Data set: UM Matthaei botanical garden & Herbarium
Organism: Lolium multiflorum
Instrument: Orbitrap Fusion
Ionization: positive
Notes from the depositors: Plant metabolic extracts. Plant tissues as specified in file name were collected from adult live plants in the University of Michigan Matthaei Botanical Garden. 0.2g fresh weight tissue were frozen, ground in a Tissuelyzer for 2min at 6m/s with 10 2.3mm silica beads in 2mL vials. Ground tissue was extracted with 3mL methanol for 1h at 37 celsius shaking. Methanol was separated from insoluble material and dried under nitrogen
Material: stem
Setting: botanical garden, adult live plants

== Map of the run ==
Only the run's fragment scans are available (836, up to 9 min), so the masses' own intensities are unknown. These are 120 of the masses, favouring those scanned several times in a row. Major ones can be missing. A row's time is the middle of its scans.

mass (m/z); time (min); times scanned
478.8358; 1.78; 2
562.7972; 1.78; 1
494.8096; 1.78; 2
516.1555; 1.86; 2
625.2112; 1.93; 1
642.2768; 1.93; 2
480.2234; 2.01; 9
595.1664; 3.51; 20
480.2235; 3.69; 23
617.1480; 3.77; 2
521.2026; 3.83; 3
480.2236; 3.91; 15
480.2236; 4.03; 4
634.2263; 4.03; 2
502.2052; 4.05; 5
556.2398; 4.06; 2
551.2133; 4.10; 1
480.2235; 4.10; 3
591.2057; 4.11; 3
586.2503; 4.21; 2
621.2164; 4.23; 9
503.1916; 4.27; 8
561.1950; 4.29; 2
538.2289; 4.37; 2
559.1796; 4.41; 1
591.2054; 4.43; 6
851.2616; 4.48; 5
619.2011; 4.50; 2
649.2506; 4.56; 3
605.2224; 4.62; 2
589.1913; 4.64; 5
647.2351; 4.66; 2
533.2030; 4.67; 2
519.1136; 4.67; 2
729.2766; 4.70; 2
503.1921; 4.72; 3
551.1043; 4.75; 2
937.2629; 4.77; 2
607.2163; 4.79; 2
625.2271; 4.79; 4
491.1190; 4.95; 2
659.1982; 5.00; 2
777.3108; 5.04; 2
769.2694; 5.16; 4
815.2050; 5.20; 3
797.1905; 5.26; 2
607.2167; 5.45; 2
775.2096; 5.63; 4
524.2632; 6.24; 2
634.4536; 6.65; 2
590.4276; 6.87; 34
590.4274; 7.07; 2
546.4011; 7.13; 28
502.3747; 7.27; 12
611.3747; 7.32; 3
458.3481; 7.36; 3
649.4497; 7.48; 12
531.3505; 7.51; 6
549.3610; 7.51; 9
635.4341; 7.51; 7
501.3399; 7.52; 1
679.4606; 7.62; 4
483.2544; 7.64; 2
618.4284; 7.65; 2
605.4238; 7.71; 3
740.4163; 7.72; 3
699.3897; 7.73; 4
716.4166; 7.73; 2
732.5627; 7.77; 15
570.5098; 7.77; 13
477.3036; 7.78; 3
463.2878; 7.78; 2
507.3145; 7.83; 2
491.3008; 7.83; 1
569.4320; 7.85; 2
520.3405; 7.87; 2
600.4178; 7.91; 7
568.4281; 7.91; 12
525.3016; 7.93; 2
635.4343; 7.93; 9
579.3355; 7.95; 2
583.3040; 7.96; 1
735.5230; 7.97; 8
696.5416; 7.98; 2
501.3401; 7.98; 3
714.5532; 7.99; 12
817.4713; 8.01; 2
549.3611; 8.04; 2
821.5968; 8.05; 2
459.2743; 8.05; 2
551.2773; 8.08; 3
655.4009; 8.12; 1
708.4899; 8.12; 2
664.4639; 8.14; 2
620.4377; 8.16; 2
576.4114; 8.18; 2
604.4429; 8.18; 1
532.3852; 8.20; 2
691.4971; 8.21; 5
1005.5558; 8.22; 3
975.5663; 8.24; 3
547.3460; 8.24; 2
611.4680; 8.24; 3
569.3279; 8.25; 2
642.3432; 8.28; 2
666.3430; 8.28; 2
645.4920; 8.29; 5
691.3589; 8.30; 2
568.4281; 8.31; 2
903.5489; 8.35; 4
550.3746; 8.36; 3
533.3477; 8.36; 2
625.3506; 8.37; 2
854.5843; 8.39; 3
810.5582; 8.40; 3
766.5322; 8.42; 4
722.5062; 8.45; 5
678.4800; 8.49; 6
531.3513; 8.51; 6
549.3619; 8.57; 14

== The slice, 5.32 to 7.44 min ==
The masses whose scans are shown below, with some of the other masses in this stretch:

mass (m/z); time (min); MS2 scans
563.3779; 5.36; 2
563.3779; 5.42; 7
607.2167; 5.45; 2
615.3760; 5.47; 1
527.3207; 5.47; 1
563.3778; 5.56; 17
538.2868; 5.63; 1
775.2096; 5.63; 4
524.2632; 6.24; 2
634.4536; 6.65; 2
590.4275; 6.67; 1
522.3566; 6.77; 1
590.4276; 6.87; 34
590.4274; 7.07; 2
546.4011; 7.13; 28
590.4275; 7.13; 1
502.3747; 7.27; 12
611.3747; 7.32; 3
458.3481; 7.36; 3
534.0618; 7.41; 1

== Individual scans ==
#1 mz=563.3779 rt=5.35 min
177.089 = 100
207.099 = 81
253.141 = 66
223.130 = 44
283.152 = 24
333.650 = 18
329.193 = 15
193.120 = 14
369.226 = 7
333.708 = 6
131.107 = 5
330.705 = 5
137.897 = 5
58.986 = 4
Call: Formula candidates: C27H56NaO10+, score 0.13. By mass alone: 131.107 C7H15O2+.

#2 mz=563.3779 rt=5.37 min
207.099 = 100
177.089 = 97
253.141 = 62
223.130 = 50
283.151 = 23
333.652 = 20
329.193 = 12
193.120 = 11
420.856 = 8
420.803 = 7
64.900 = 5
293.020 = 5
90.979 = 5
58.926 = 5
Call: Formula candidates: C27H56NaO10+, score 0.28.

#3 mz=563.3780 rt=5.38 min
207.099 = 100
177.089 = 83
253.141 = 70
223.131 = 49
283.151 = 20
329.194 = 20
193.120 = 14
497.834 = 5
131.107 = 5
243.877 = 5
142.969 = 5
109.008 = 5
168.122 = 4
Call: Formula candidates: C27H56NaO10+, score 0.12.

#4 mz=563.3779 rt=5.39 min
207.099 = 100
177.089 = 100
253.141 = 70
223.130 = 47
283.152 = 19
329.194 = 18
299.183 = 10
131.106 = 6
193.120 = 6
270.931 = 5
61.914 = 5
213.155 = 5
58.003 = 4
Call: Formula candidates: C27H56NaO10+, score 0.26.

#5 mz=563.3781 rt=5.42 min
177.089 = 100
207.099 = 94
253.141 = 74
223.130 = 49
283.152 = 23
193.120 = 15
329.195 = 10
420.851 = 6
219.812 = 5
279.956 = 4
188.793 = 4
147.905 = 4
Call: Formula candidates: C27H56NaO10+, score 0.23.

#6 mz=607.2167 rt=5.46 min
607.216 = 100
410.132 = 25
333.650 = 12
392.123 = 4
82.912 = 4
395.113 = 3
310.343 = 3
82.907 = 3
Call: Ion formula probably C28H38NaO13+. What was isolated is the M+2 isotope of that ion.

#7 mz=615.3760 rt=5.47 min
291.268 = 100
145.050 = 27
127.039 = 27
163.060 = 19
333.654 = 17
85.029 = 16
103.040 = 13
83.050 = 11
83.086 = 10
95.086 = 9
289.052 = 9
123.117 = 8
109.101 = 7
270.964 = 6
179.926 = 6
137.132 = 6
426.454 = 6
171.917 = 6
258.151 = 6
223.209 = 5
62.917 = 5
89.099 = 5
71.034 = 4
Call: By mass alone: 137.132 C10H17+, 127.039 C6H7O3+, 123.117 C9H15+, 109.101 C8H13+, 103.040 C4H7O3+, 95.086 C7H11+, 85.029 C4H5O2+, 83.086 C6H11+, 83.050 C5H7O+.

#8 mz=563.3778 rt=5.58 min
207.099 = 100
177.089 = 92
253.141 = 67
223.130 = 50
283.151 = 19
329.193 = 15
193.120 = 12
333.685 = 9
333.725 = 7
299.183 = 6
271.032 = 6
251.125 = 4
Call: Formula candidates: C27H56NaO10+, score 0.30.

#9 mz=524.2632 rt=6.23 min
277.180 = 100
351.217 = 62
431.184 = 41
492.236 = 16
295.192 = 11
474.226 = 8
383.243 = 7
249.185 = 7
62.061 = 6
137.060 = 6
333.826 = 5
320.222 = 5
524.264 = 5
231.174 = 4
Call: Formula candidates: C23H43NO10P+, score 0.69. Assuming C23H43NO10P+: fragment formulas: 492.236 C22H39NO9P+, 474.226 C22H37NO8P+, 431.184 C20H32O8P+, 383.243 C21H35O6+, 351.217 C20H31O5+, 320.222 C19H30NO3+, 295.192 C17H27O4+, 277.180 C17H25O3+, 249.185 C16H25O2+, 231.174 C16H23O+, 137.060 C8H9O2+, 62.061 C2H8NO+. Losses from the precursor: CH4O to 492.236.

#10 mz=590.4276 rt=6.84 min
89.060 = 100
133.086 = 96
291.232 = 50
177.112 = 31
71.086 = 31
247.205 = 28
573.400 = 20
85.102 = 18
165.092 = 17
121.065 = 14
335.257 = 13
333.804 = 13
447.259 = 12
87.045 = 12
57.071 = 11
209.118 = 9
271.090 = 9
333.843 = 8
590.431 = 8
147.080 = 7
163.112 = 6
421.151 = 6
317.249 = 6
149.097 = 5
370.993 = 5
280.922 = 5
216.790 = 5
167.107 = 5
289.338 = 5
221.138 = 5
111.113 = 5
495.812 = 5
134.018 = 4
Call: [M+NH4]+ of C31H56O9; a weak lead is CCCCCCCCCc1ccc(OCCOCCOCCOCCOCCOCCOCCOCCO)cc1 or something close to it. Class: Phenol ethers.
Possible structures for C31H56O9 [M+NH4]+ (probability):
  CCCCCCCCCc1ccc(OCCOCCOCCOCCOCCOCCOCCOCCO)cc1, p=0.30
  CCCCCCC(C)(C)c1ccc(OCCOCCOCCOCCOCCOCCOCCOCCO)cc1, p=0.20
  other, p=0.50
Fragment ions:
  57.071 C4H9+
  71.086 C5H11+
  85.102 C6H13+
  87.045 C4H7O2+
  121.065 C8H9O+
  147.080 C10H11O+
  149.097 C10H13O+
  163.112 C11H15O+
  165.092 C10H13O2+
  167.107 C10H15O2+
  209.118 C12H17O3+
  247.205 C17H27O+
  291.232 C19H31O2+
  317.249 C21H33O2+
  447.259 C22H39O9+
  573.400 C31H57O9+ loss of NH3
  590.431 C31H60NO9+ precursor

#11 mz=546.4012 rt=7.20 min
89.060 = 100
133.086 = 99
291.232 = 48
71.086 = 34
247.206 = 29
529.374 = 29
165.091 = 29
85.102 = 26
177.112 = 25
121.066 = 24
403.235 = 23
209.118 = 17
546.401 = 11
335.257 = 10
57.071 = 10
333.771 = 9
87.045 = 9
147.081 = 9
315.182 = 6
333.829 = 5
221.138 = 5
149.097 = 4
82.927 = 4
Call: [M+NH4]+ of C29H52O8; a weak lead is CCCCCCCCCc1ccc(OCCOCCOCCOCCOCCOCCOCCO)cc1 or something close to it.
Possible structures for C29H52O8 [M+NH4]+ (probability):
  CCCCCCCCCc1ccc(OCCOCCOCCOCCOCCOCCOCCO)cc1, p=0.22
  CCCCCCC(C)(C)c1ccc(OCCOCCOCCOCCOCCOCCOCCO)cc1, p=0.18
  other, p=0.60
Fragment ions:
  57.071 C4H9+
  71.086 C5H11+
  85.102 C6H13+
  87.045 C4H7O2+
  121.066 C8H9O+
  147.081 C10H11O+
  149.097 C10H13O+
  165.091 C10H13O2+
  209.118 C12H17O3+
  247.206 C17H27O+
  291.232 C19H31O2+
  315.182 C16H27O6+
  403.235 C20H35O8+
  529.374 C29H53O8+ loss of NH3
  546.401 C29H56NO8+ precursor

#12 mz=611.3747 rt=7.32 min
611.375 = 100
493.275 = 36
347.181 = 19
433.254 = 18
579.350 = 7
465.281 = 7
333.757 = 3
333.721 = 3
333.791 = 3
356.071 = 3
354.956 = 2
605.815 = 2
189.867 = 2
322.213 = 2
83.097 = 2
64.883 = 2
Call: Formula candidates: C40H51O5+, score 0.21; C28H55N2O12+, score 0.08. Losses from the precursor: CH4O to 579.350.

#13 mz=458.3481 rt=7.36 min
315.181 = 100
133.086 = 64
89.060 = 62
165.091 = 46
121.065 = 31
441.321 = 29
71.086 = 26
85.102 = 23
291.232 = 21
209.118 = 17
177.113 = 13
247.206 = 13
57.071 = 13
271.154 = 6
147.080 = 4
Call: Likely formula C25H44O6 ([M+NH4]+, ion C25H48NO6+).
Possible structures for C25H44O6 [M+NH4]+ (probability):
  CCCCCCC(C)(C)c1ccc(OCCOCCOCCOCCOCCO)cc1, p=0.28
  CCCCCCCCCc1ccc(OCCOCCOCCOCCOCCO)cc1, p=0.14
  other, p=0.58
Fragment ions:
  57.071 C4H9+
  71.086 C5H11+
  85.102 C6H13+
  121.065 C8H9O+
  147.080 C10H11O+
  165.091 C10H13O2+
  209.118 C12H17O3+
  247.206 C17H27O+
  271.154 C14H23O5+
  315.181 C16H27O6+
  441.321 C25H45O6+ loss of NH3

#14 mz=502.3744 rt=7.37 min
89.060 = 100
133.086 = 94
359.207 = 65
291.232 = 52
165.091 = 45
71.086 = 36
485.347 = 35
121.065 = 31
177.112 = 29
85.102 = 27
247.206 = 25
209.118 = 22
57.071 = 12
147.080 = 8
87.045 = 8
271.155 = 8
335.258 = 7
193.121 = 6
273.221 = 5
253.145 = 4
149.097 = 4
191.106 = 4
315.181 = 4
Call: Likely formula C27H48O7 ([M+NH4]+, ion C27H52NO7+).
Possible structures for C27H48O7 [M+NH4]+ (probability):
  CCCCCCC(C)(C)c1ccc(OCCOCCOCCOCCOCCOCCO)cc1, p=0.21
  CCCCCCCCCc1ccc(OCCOCCOCCOCCOCCOCCO)cc1, p=0.14
  other, p=0.65
Fragment ions:
  57.071 C4H9+
  71.086 C5H11+
  85.102 C6H13+
  87.045 C4H7O2+
  121.065 C8H9O+
  147.080 C10H11O+
  149.097 C10H13O+
  165.091 C10H13O2+
  191.106 C12H15O2+
  209.118 C12H17O3+
  247.206 C17H27O+
  253.145 C14H21O4+
  271.155 C14H23O5+
  273.221 C19H29O+
  315.181 C16H27O6+
  359.207 C18H31O7+
  485.347 C27H49O7+ loss of NH3

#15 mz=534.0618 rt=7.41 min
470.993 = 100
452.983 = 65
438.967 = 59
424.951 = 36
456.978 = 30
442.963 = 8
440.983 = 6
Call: Likely inorganic or metal-containing ion.

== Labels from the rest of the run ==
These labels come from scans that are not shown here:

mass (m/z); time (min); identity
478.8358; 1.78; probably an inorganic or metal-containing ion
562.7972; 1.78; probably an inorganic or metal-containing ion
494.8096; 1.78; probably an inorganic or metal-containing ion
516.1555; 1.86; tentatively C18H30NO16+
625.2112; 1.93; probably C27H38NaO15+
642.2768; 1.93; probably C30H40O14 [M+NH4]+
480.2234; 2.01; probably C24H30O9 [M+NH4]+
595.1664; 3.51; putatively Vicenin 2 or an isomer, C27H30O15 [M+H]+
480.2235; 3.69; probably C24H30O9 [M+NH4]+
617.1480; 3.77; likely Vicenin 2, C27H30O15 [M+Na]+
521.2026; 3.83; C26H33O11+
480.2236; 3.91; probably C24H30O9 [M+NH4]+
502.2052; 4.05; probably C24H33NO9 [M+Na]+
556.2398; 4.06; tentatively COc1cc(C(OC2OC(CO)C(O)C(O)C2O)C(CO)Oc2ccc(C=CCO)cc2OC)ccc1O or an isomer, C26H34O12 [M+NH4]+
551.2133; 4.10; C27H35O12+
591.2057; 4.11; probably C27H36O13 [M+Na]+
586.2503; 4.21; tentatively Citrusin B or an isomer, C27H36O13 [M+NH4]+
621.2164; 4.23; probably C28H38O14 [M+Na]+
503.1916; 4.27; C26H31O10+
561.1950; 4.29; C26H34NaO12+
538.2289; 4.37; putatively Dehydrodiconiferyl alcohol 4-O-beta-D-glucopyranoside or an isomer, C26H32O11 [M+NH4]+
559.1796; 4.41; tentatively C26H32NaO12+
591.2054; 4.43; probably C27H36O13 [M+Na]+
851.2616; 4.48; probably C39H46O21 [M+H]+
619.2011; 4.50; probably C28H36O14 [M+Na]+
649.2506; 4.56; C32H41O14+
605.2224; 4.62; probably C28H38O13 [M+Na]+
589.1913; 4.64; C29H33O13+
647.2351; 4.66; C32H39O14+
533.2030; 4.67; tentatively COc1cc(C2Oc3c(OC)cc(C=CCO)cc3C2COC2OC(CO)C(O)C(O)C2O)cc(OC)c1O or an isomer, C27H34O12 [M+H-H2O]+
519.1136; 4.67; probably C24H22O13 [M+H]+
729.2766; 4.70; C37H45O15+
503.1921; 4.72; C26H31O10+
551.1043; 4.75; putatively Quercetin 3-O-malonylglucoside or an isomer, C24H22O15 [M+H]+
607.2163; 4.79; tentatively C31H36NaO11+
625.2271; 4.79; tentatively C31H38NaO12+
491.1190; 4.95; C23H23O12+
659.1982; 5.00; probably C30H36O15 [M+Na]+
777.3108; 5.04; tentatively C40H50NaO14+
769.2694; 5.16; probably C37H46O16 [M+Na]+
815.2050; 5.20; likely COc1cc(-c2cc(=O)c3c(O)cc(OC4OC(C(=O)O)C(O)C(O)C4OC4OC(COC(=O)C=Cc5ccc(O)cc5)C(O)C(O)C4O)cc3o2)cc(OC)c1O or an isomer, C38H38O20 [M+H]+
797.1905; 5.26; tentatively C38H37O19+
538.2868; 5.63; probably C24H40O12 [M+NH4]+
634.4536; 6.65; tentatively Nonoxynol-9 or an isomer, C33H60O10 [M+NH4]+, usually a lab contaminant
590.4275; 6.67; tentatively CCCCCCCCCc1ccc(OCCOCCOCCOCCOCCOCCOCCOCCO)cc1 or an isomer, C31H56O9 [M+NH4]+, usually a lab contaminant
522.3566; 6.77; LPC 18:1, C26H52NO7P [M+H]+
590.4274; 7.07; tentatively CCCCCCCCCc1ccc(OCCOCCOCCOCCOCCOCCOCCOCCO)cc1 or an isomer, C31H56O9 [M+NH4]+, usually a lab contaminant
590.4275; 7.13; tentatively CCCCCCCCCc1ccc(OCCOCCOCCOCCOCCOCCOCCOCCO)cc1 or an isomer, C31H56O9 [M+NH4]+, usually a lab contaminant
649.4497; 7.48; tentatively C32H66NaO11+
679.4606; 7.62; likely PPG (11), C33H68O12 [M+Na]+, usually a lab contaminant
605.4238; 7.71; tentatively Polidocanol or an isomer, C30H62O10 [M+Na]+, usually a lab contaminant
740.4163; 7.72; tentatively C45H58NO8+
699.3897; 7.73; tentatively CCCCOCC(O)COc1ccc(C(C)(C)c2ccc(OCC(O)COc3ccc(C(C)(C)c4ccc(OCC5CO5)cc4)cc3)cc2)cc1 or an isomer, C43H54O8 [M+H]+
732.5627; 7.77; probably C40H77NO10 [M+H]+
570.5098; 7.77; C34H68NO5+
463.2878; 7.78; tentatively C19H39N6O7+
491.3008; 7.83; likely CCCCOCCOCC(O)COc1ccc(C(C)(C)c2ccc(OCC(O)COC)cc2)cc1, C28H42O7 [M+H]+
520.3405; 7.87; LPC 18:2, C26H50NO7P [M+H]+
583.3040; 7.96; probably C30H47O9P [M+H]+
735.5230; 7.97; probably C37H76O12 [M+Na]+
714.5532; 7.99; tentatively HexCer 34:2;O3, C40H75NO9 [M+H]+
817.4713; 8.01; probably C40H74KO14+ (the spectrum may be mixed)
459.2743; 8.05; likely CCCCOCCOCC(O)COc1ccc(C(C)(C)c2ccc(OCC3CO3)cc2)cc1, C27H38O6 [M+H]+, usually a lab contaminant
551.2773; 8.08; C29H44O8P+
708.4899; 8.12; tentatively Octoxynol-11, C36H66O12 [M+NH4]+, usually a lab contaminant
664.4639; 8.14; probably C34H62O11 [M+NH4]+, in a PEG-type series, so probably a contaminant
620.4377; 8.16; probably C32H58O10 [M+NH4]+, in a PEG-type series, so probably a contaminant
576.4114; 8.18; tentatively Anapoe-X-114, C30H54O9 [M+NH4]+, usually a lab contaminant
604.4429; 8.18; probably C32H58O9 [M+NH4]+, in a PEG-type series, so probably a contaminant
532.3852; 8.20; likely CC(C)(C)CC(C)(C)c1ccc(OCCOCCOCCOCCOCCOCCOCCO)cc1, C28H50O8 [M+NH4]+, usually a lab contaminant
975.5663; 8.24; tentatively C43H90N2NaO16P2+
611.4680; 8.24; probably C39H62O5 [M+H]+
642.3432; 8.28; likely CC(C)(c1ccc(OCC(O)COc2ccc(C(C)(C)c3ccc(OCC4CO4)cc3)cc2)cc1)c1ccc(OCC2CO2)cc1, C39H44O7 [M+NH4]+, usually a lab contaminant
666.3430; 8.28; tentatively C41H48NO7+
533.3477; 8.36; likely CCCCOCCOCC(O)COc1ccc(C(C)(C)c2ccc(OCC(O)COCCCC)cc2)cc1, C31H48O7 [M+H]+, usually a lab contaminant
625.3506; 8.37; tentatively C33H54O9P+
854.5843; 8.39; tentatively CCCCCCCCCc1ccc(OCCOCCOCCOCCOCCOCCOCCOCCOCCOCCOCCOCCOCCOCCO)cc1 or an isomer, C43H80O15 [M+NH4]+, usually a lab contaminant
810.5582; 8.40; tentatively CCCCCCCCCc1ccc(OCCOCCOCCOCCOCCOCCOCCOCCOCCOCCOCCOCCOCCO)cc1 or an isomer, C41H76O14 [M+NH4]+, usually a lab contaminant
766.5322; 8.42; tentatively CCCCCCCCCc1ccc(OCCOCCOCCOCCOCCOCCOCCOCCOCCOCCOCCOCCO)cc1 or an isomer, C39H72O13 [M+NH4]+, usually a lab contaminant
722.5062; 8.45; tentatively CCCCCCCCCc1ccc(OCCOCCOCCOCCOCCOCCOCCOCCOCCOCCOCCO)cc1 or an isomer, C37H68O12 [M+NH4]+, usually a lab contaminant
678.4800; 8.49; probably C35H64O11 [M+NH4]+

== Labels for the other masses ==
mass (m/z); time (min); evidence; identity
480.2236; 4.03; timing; probably [M+H]+ of the molecule that gives 502.2052 (C24H33NO9)
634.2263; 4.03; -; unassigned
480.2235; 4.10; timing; probably [M+H]+ of the molecule that gives 502.2052 (C24H33NO9)
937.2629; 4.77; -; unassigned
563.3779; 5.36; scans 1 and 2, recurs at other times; unassigned (perhaps background, or a peak's tail)
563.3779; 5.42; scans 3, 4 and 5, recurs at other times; unassigned (perhaps background, or a peak's tail)
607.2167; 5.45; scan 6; perhaps an isotope peak of C28H38NaO13+
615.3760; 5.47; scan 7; unassigned
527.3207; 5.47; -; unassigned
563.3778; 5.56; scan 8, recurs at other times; unassigned (perhaps background, or a peak's tail)
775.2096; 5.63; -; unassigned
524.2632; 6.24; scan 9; unassigned
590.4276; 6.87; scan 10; tentatively CCCCCCCCCc1ccc(OCCOCCOCCOCCOCCOCCOCCOCCO)cc1 or an isomer, C31H56O9 [M+NH4]+, usually a lab contaminant
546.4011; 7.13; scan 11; tentatively CCCCCCCCCc1ccc(OCCOCCOCCOCCOCCOCCOCCO)cc1 or an isomer, C29H52O8 [M+NH4]+, usually a lab contaminant
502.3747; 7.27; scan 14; probably C27H48O7 [M+NH4]+, in a PEG-type series, so probably a contaminant
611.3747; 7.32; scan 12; unassigned
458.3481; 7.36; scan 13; probably C25H44O6 [M+NH4]+, in a PEG-type series, so probably a contaminant
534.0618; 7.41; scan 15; probably an inorganic or metal-containing ion
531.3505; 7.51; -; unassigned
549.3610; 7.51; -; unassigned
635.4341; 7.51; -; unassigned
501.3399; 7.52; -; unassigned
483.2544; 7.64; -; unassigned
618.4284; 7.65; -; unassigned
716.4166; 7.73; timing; probably [M+NH4]+ of the molecule that gives 699.3897 (C43H54O8)
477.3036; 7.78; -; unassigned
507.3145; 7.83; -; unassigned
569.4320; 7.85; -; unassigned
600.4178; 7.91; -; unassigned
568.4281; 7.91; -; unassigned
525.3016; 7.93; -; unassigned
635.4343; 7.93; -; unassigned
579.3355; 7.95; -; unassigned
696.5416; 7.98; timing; probably [M+H-H2O]+ of the molecule that gives 714.5532 (tentatively HexCer 34:2;O3)
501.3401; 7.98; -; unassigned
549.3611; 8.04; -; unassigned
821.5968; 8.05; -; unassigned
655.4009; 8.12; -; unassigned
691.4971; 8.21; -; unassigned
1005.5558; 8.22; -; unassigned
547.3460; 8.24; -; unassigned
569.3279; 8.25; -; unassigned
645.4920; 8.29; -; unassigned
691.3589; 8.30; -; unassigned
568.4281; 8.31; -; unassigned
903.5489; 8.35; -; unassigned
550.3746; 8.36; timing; probably [M+NH4]+ of the molecule that gives 533.3477 (C31H48O7), usually a lab contaminant
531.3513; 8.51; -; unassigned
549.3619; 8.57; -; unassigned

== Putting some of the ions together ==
- At 4.05 min, 3 masses probably come from one molecule, C24H33NO9: 502.2052 [M+Na]+, 480.2235 [M+H]+ and 480.2236 [M+H]+.
- At 7.73 min, 2 masses probably come from one molecule, tentatively CCCCOCC(O)COc1ccc(C(C)(C)c2ccc(OCC(O)COc3ccc(C(C)(C)c4ccc(OCC5CO5)cc4)cc3)cc2)cc1 or an isomer (C43H54O8): 699.3897 [M+H]+ and 716.4166 [M+NH4]+.
- At 7.99 min, 2 masses probably come from one molecule, tentatively HexCer 34:2;O3 (C40H75NO9): 714.5532 [M+H]+ and 696.5416 [M+H-H2O]+.
- At 8.36 min, 2 masses probably come from one molecule, likely CCCCOCCOCC(O)COc1ccc(C(C)(C)c2ccc(OCC(O)COCCCC)cc2)cc1 (C31H48O7), usually a lab contaminant: 533.3477 [M+H]+ and 550.3746 [M+NH4]+.